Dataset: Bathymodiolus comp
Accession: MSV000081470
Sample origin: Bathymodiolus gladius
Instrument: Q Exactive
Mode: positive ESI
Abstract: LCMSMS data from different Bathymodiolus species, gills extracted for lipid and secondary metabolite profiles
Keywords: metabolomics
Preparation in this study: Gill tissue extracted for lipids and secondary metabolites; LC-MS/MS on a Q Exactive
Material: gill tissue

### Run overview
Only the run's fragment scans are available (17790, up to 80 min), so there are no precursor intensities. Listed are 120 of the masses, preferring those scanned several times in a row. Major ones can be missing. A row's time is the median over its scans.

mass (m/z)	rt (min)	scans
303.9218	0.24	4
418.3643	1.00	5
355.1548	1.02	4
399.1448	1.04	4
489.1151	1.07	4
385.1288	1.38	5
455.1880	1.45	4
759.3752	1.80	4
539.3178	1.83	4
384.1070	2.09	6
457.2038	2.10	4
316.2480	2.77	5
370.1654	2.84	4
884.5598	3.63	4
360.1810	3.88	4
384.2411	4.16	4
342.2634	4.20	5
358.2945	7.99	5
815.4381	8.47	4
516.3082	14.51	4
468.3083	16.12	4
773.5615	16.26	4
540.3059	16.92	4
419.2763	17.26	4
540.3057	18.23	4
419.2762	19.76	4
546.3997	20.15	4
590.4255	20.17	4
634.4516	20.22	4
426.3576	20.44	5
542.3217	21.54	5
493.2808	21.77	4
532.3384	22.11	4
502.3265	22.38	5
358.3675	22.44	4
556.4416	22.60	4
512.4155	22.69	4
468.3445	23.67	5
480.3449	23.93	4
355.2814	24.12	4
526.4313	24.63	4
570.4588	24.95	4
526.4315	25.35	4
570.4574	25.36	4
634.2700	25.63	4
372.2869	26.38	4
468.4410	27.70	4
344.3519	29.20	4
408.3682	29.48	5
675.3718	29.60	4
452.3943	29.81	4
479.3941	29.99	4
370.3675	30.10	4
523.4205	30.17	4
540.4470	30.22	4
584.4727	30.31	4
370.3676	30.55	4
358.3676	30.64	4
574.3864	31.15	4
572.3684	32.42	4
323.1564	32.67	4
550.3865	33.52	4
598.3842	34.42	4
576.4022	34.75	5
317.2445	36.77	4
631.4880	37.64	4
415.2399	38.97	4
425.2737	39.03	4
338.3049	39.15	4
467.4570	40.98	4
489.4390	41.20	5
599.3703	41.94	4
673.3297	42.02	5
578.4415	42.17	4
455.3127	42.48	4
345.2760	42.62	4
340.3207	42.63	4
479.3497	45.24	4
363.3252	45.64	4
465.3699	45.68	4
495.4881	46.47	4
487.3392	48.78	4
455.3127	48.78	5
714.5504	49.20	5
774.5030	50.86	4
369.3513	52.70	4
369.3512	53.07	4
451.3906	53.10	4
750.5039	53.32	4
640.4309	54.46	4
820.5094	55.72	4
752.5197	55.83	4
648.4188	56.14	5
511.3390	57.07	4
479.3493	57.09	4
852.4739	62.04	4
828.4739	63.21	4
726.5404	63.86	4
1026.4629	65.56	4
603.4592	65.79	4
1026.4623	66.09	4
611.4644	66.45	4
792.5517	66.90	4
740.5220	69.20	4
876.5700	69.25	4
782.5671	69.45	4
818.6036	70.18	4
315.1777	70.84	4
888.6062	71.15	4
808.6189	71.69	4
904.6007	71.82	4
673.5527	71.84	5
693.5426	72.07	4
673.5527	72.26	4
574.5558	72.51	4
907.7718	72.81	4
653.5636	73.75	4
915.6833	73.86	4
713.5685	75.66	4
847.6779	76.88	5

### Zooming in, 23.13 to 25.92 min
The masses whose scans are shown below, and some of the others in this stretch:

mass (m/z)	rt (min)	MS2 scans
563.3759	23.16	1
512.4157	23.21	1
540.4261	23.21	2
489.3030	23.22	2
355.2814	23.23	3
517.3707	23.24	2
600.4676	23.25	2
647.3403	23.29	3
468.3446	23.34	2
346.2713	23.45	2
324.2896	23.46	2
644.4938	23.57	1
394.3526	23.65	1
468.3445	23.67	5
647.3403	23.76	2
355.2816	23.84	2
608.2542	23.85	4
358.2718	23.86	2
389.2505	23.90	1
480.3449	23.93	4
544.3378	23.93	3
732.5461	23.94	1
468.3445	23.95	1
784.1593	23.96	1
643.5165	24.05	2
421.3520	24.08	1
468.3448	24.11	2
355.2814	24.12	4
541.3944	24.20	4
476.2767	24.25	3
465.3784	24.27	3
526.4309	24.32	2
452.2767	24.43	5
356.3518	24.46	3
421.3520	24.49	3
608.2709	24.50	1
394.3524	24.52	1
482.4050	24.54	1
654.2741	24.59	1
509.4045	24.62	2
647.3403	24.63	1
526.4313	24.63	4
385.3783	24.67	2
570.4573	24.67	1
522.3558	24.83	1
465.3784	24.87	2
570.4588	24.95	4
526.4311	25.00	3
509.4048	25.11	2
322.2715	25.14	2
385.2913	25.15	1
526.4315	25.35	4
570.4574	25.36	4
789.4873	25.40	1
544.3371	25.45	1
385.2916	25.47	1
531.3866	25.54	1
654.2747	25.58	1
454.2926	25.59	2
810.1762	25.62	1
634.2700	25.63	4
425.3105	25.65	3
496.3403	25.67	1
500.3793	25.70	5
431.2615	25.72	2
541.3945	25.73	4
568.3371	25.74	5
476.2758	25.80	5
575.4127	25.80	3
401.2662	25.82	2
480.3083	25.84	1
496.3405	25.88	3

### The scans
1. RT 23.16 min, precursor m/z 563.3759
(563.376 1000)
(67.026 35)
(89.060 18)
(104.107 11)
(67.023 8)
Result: Ion formula C27H56NaO10+; adduct and structure open. Another ion of the same compound would help confirm this.

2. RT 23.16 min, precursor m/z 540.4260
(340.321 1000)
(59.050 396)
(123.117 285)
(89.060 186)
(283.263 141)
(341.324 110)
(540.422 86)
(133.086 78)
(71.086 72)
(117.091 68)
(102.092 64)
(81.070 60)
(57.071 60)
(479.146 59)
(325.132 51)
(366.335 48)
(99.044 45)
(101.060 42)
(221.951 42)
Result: Ion formula C31H58NO6+; adduct and structure open.

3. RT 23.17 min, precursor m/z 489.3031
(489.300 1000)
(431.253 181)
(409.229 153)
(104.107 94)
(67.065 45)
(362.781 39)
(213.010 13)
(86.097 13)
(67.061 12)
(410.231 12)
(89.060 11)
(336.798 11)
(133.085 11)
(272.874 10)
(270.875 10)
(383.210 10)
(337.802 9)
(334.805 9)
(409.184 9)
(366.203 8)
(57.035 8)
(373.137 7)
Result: Fragments with one fitting formula: 104.107 C5H14NO+, 89.060 C4H9O2+, 86.097 C5H12N+. Commonly read as 104.107 (choline), though other structures fit.

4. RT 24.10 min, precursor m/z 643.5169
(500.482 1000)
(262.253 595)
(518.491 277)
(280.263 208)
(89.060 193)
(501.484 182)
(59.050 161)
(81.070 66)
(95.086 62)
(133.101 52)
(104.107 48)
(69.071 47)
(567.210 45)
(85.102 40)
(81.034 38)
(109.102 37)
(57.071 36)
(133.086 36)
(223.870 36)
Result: [M+H]+ of C36H71N2O5P; a weak lead is CCCCCCCCCC=CCCC=CC(O)C(COP(=O)(O)CCN)NC(=O)CCCCCCCCCCCCCCC or something close to it. Likely class: Sphingolipids.
Ranked candidates for C36H71N2O5P [M+H]+: CCCCCCCCCC=CCCC=CC(O)C(COP(=O)(O)CCN)NC(=O)CCCCCCCCCCCCCCC: 37%; something else: 63%
Annotated peaks: 59.050 C3H7O+; 69.071 C5H9+; 81.070 C6H9+; 85.102 C6H13+; 95.086 C7H11+; 104.107 C5H14NO+; 133.101 C10H13+; 262.253 C18H32N+; 280.263 C18H34NO+; 500.482 C34H62NO+

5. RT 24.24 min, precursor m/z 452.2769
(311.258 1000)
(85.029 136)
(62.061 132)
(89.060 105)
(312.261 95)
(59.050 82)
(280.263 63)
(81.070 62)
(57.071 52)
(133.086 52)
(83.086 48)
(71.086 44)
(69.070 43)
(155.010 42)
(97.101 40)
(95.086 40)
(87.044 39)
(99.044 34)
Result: lysophosphatidylethanolamine; LPE 16:1; C21H42NO7P; [M+H]+.
Annotated peaks: 57.071 C4H9+; 59.050 C3H7O+; 62.061 C2H8NO+; 69.070 C5H9+; 71.086 C5H11+; 81.070 C6H9+; 83.086 C6H11+; 85.029 C4H5O2+; 89.060 C4H9O2+; 95.086 C7H11+; 97.101 C7H13+; 133.086 C6H13O3+; 155.010 C3H8O5P+

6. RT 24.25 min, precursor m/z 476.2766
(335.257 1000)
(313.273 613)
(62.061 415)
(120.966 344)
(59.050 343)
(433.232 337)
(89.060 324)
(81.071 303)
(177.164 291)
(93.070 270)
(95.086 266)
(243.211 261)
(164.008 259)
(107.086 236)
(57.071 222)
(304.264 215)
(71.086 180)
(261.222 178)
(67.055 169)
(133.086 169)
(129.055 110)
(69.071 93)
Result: Fragments are those of a lysophosphatidylethanolamine. Mass fits LPE 18:3, C23H42NO7P, as [M+H]+. Double-bond position and branching are not determined.
Annotated peaks: 57.071 C4H9+; 59.050 C3H7O+; 62.061 C2H8NO+; 67.055 C5H7+; 69.071 C5H9+; 71.086 C5H11+; 81.071 C6H9+; 89.060 C4H9O2+; 93.070 C7H9+; 95.086 C7H11+; 107.086 C8H11+; 129.055 C6H9O3+; 133.086 C6H13O3+; 177.164 C13H21+; 243.211 C18H27+; 261.222 C18H29O+; 304.264 C20H34NO+

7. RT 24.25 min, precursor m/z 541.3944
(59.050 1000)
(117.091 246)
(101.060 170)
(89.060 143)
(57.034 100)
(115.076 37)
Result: PPG (9), CC(O)COC(C)COC(C)COC(C)COC(C)COC(C)COC(C)COC(C)COC(C)CO or a close isomer (C27H56O10, [M+H]+). Likely class: Organooxygen compounds.
Ranked candidates for C27H56O10 [M+H]+: PPG (9), CC(O)COC(C)COC(C)COC(C)COC(C)COC(C)COC(C)COC(C)COC(C)CO: 46%; something else: 54%
Annotated peaks: 57.034 C3H5O+; 59.050 C3H7O+; 89.060 C4H9O2+; 101.060 C5H9O2+; 117.091 C6H13O2+

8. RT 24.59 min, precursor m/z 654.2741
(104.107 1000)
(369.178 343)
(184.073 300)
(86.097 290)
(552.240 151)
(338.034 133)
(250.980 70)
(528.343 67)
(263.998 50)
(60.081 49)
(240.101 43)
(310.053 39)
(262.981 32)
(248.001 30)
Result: Fragments with one fitting formula: 104.107 C5H14NO+, 86.097 C5H12N+. Commonly read as 104.107 (choline), though other structures fit.

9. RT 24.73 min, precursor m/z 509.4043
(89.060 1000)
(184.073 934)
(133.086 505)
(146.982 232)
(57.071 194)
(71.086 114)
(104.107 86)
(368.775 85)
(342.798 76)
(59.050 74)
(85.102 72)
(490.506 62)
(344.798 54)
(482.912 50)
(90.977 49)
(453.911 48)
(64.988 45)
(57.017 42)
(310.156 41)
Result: Fragments with one fitting formula: 104.107 C5H14NO+, 89.060 C4H9O2+, 85.102 C6H13+, 71.086 C5H11+, 59.050 C3H7O+. Commonly read as 89.060 (polyethylene glycol unit), though other structures fit.

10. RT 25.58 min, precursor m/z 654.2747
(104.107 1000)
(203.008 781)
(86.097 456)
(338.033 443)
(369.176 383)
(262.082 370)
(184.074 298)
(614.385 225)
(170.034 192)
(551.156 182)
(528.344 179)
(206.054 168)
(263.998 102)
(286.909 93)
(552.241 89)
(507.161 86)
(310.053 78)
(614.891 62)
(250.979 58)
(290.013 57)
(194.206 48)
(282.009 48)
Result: Fragments with one fitting formula: 104.107 C5H14NO+, 86.097 C5H12N+. Commonly read as 104.107 (choline), though other structures fit.

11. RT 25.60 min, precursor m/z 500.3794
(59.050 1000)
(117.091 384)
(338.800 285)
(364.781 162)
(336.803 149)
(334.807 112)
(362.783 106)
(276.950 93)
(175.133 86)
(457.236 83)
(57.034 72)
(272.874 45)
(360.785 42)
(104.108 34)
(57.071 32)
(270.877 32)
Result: PPG (8), CC(O)COC(C)COC(C)COC(C)COC(C)COC(C)COC(C)COC(C)CO or a close isomer (C24H50O9, [M+NH4]+). Likely class: Organooxygen compounds.
Ranked candidates for C24H50O9 [M+NH4]+: PPG (8), CC(O)COC(C)COC(C)COC(C)COC(C)COC(C)COC(C)COC(C)CO: 36%; CC(O)COC(C)COC(C)COC(C)COCC(C)OCC(C)OCC(C)OCC(C)O: 10%; something else: 54%
Annotated peaks: 57.034 C3H5O+; 59.050 C3H7O+; 117.091 C6H13O2+; 175.133 C9H19O3+

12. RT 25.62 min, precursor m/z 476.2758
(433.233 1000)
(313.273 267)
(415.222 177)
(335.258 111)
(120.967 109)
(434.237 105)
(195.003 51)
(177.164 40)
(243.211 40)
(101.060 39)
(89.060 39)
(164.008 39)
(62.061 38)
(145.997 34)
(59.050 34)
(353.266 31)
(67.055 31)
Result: C21H44NO7P, [M+Na]+: LPE 16:0 or an isomer (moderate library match). Class: lysophosphatidylethanolamine.
Annotated peaks: 145.997 C2H6NNaO3P+; 164.008 C2H8NNaO4P+; 195.003 C3H9NaO6P+; 335.258 C19H36NaO3+; 353.266 C19H38NaO4+; 415.222 C19H37NaO6P+; 433.233 C19H39NaO7P+

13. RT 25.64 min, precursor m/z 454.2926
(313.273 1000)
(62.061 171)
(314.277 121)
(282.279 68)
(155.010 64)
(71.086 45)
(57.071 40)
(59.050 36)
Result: LPE 16:0, C21H44NO7P, [M+H]+; lysophosphatidylethanolamine by its class-specific fragments. Branching and the place of the chain on the backbone are not determined.
Annotated peaks: 57.071 C4H9+; 62.061 C2H8NO+; 71.086 C5H11+; 155.010 C3H8O5P+

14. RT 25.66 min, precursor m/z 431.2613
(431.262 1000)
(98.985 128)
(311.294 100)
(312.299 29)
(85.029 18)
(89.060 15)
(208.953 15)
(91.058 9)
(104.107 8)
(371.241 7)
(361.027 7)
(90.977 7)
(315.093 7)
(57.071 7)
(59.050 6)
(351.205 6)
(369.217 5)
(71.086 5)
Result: Ion formula C20H40NaO8+; adduct and structure open. Another ion of the same compound would help confirm this.
Annotated peaks: 57.071 C4H9+; 59.050 C3H7O+; 71.086 C5H11+; 85.029 C4H5O2+; 89.060 C4H9O2+; 371.241 C18H36NaO6+; 431.262 precursor

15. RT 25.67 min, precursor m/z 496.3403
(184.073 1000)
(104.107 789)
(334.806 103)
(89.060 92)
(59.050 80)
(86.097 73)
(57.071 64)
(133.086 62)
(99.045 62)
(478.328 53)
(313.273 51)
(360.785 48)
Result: Lipid: LPC 16:0 (C24H50NO7P, [M+H]+). The spectrum gives chain length, not branching or attachment site.
Annotated peaks: 57.071 C4H9+; 59.050 C3H7O+; 86.097 C5H12N+; 99.045 C5H7O2+; 104.107 C5H14NO+; 184.073 C5H15NO4P+

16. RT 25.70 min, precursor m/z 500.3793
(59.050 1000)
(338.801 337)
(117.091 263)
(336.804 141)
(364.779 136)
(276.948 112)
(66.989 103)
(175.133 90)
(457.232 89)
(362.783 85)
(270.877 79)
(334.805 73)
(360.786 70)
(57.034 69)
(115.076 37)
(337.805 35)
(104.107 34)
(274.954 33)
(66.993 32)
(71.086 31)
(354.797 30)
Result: PPG (8), CC(O)COC(C)COC(C)COC(C)COC(C)COC(C)COC(C)COC(C)CO or a close isomer (C24H50O9, [M+NH4]+). Likely class: Organooxygen compounds.
Ranked candidates for C24H50O9 [M+NH4]+: PPG (8), CC(O)COC(C)COC(C)COC(C)COC(C)COC(C)COC(C)COC(C)CO: 36%; CC(O)COC(C)COC(C)COC(C)COCC(C)OCC(C)OCC(C)OCC(C)O: 10%; something else: 54%
Annotated peaks: 57.034 C3H5O+; 59.050 C3H7O+; 117.091 C6H13O2+; 175.133 C9H19O3+

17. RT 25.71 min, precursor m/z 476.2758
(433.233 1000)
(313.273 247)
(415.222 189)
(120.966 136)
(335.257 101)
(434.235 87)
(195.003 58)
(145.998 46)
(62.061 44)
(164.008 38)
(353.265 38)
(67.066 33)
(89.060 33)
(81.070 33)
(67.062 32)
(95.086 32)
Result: Lipid LPE 16:0 (C21H44NO7P, [M+Na]+), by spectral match. Class: lysophosphatidylethanolamine.
Annotated peaks: 145.998 C2H6NNaO3P+; 164.008 C2H8NNaO4P+; 195.003 C3H9NaO6P+; 335.257 C19H36NaO3+; 415.222 C19H37NaO6P+; 433.233 C19H39NaO7P+

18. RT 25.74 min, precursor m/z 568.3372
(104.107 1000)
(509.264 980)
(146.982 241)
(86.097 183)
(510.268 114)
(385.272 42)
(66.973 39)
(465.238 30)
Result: Likely formula C28H52NO7P ([M+Na]+, ion C28H52NNaO7P+). Likely class: Glycerophospholipids.
Annotated peaks: 86.097 C5H12N+; 104.107 C5H14NO+; 146.982 C2H5NaO4P+; 509.264 C25H43NaO7P+

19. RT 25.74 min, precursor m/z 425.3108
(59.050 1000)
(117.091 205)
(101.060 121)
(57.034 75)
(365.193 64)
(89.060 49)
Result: [M+H]+ of PPG (7) (C21H44O8); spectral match. CC(O)COC(C)COC(C)COC(C)COC(C)COC(C)COC(C)CO. Belongs to Organooxygen compounds.
Annotated peaks: 57.034 C3H5O+; 59.050 C3H7O+; 89.060 C4H9O2+ from *COC(C)CO; 117.091 C6H13O2+

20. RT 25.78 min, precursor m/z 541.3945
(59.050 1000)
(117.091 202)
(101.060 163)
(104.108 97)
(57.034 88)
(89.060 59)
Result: PPG (9), CC(O)COC(C)COC(C)COC(C)COC(C)COC(C)COC(C)COC(C)COC(C)CO or a close isomer (C27H56O10, [M+H]+). Likely class: Organooxygen compounds.
Ranked candidates for C27H56O10 [M+H]+: PPG (9), CC(O)COC(C)COC(C)COC(C)COC(C)COC(C)COC(C)COC(C)COC(C)CO: 46%; something else: 54%
Annotated peaks: 57.034 C3H5O+; 59.050 C3H7O+; 89.060 C4H9O2+; 101.060 C5H9O2+; 117.091 C6H13O2+

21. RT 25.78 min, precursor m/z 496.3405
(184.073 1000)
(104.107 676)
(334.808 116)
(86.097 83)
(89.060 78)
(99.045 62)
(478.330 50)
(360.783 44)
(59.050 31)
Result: Fragments are those of a lysophosphatidylcholine. Mass fits LPC 16:0, C24H50NO7P, as [M+H]+.
Annotated peaks: 86.097 C5H12N+; 99.045 C5H7O2+; 104.107 C5H14NO+; 184.073 C5H15NO4P+; 478.330 C24H49NO6P+

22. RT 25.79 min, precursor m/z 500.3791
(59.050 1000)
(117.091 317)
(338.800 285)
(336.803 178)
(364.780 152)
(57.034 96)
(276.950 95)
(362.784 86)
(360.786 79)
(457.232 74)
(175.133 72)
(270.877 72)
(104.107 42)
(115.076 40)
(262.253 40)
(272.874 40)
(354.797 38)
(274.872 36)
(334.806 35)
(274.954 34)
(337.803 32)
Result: PPG (8), CC(O)COC(C)COC(C)COC(C)COC(C)COC(C)COC(C)COC(C)CO or a close isomer (C24H50O9, [M+NH4]+). Likely class: Organooxygen compounds.
Ranked candidates for C24H50O9 [M+NH4]+: PPG (8), CC(O)COC(C)COC(C)COC(C)COC(C)COC(C)COC(C)COC(C)CO: 36%; CC(O)COC(C)COC(C)COC(C)COCC(C)OCC(C)OCC(C)OCC(C)O: 10%; something else: 54%
Annotated peaks: 57.034 C3H5O+; 59.050 C3H7O+; 115.076 C6H11O2+; 117.091 C6H13O2+; 175.133 C9H19O3+; 262.253 C18H32N+

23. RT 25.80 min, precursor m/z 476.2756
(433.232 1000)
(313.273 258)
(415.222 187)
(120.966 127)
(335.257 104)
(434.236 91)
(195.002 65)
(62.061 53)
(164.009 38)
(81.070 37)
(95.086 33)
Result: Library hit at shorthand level: LPE 16:0 | C21H44NO7P | [M+Na]+. Belongs to lysophosphatidylethanolamine.
Annotated peaks: 164.009 C2H8NNaO4P+; 195.002 C3H9NaO6P+; 335.257 C19H36NaO3+; 415.222 C19H37NaO6P+; 433.232 C19H39NaO7P+

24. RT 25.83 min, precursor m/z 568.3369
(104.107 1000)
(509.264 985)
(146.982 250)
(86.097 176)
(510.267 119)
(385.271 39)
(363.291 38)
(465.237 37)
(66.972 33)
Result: Likely formula C28H52NO7P ([M+Na]+, ion C28H52NNaO7P+). Likely class: Glycerophospholipids.
Annotated peaks: 86.097 C5H12N+; 104.107 C5H14NO+; 146.982 C2H5NaO4P+; 509.264 C25H43NaO7P+

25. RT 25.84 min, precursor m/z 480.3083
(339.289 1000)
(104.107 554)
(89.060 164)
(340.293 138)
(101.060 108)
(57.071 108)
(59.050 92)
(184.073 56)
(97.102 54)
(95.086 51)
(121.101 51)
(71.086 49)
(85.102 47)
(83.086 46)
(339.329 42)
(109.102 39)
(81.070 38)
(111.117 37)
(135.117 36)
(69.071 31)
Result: Ion formula C23H47NO7P+; adduct and structure open. Likely class: Glycerophospholipids.
Annotated peaks: 57.071 C4H9+; 59.050 C3H7O+; 71.086 C5H11+; 83.086 C6H11+; 85.102 C6H13+; 89.060 C4H9O2+; 95.086 C7H11+; 97.102 C7H13+; 101.060 C5H9O2+; 104.107 C5H14NO+; 121.101 C9H13+; 184.073 C5H15NO4P+; 339.289 C21H39O3+

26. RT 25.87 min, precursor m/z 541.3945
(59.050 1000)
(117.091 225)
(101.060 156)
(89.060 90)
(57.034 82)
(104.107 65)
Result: PPG (9), CC(O)COC(C)COC(C)COC(C)COC(C)COC(C)COC(C)COC(C)COC(C)CO or a close isomer (C27H56O10, [M+H]+). Likely class: Organooxygen compounds.
Ranked candidates for C27H56O10 [M+H]+: PPG (9), CC(O)COC(C)COC(C)COC(C)COC(C)COC(C)COC(C)COC(C)COC(C)CO: 46%; something else: 54%
Annotated peaks: 57.034 C3H5O+; 59.050 C3H7O+; 89.060 C4H9O2+; 101.060 C5H9O2+; 117.091 C6H13O2+

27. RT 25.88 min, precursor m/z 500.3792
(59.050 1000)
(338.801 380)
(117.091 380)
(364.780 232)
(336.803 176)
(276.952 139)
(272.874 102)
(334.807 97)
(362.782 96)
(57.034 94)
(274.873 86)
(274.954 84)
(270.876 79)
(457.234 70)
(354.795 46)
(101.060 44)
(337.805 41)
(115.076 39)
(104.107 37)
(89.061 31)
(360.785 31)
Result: PPG (8), CC(O)COC(C)COC(C)COC(C)COC(C)COC(C)COC(C)COC(C)CO or a close isomer (C24H50O9, [M+NH4]+). Likely class: Organooxygen compounds.
Ranked candidates for C24H50O9 [M+NH4]+: PPG (8), CC(O)COC(C)COC(C)COC(C)COC(C)COC(C)COC(C)COC(C)CO: 36%; CC(O)COC(C)COC(C)COC(C)COCC(C)OCC(C)OCC(C)OCC(C)O: 10%; something else: 54%
Annotated peaks: 57.034 C3H5O+; 59.050 C3H7O+; 101.060 C5H9O2+; 117.091 C6H13O2+

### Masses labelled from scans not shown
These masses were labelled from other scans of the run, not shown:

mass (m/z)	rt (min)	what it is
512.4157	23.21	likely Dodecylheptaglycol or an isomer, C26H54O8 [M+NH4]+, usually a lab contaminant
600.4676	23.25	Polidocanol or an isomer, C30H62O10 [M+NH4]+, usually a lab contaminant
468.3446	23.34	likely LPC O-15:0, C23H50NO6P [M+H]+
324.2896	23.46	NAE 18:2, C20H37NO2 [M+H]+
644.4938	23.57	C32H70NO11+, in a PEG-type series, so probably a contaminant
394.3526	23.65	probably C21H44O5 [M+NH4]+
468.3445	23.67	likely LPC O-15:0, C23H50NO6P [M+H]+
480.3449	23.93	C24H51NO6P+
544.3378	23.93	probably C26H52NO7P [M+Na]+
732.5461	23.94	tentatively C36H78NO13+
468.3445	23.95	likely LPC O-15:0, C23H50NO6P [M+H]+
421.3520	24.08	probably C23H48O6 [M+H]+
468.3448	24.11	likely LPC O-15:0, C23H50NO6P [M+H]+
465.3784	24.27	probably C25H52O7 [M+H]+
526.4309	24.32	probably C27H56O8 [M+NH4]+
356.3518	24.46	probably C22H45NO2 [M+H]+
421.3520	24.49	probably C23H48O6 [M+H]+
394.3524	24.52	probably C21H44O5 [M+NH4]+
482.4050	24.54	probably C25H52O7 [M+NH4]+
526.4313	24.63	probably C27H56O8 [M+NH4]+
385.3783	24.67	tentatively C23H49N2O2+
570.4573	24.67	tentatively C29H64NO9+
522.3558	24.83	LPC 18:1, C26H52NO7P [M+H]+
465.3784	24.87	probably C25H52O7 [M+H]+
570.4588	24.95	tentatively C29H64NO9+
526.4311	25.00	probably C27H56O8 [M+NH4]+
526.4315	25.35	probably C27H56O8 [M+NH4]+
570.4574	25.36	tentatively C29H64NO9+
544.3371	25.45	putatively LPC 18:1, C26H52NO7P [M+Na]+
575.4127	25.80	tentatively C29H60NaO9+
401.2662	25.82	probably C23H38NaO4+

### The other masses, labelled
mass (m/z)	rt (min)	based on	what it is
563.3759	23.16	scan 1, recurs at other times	probably C27H56NaO10+ (perhaps background, or a peak's tail)
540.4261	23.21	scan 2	probably C31H58NO6+
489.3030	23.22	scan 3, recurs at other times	not assigned (perhaps background, or a peak's tail)
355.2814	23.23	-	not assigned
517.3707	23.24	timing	probably [M+Na]+ of the molecule that gives 512.4157 (likely Dodecylheptaglycol or an isomer), usually a lab contaminant
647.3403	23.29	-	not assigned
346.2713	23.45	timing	probably [M+Na]+ of the molecule that gives 324.2896 (NAE 18:2)
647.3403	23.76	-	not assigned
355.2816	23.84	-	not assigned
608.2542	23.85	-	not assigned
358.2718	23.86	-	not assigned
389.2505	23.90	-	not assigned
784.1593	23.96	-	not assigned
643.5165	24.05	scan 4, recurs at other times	tentatively CCCCCCCCCC=CCCC=CC(O)C(COP(=O)(O)CCN)NC(=O)CCCCCCCCCCCCCCC or an isomer, C36H71N2O5P [M+H]+ (perhaps background, or a peak's tail)
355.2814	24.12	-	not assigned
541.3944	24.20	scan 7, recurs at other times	PPG (9) or an isomer, C27H56O10 [M+H]+, usually a lab contaminant (perhaps background, or a peak's tail)
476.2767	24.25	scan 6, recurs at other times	LPE 18:3, C23H42NO7P [M+H]+ (perhaps background, or a peak's tail)
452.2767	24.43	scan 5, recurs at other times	LPE 16:1, C21H42NO7P [M+H]+ (perhaps background, or a peak's tail)
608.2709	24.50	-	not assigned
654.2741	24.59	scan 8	not assigned
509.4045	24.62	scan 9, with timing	probably [M+H]+ of the molecule that gives 526.4313 (C27H56O8)
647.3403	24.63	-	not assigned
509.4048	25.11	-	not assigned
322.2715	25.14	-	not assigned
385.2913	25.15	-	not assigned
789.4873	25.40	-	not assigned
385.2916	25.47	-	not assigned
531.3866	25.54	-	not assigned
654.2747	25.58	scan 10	not assigned
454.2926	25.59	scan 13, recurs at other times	LPE 16:0, C21H44NO7P [M+H]+ (perhaps background, or a peak's tail)
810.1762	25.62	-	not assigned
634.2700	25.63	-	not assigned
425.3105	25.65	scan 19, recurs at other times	putatively PPG (7), C21H44O8 [M+H]+, usually a lab contaminant (perhaps background, or a peak's tail)
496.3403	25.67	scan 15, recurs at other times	LPC 16:0, C24H50NO7P [M+H]+ (perhaps background, or a peak's tail)
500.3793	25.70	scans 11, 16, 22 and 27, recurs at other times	PPG (8) or an isomer, C24H50O9 [M+NH4]+, usually a lab contaminant (perhaps background, or a peak's tail)
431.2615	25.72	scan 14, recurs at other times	probably C20H40NaO8+ (perhaps background, or a peak's tail)
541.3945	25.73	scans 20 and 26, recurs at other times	PPG (9) or an isomer, C27H56O10 [M+H]+, usually a lab contaminant (perhaps background, or a peak's tail)
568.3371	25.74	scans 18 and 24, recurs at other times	probably C28H52NO7P [M+Na]+ (perhaps background, or a peak's tail)
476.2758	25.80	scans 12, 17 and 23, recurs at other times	putatively LPE 16:0, C21H44NO7P [M+Na]+ (perhaps background, or a peak's tail)
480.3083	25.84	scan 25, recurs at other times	C23H47NO7P+ (perhaps background, or a peak's tail)
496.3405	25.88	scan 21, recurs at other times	LPC 16:0, C24H50NO7P [M+H]+ (perhaps background, or a peak's tail)

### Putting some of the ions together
- At 23.21 min, 2 masses probably come from one molecule, likely Dodecylheptaglycol or an isomer (C26H54O8), usually a lab contaminant: 512.4157 [M+NH4]+ and 517.3707 [M+Na]+.
- At 23.46 min, 2 masses probably come from one molecule, NAE 18:2 (C20H37NO2): 324.2896 [M+H]+ and 346.2713 [M+Na]+.
- At 24.63 min, 2 masses probably come from one molecule, C27H56O8: 526.4313 [M+NH4]+ and 509.4045 [M+H]+.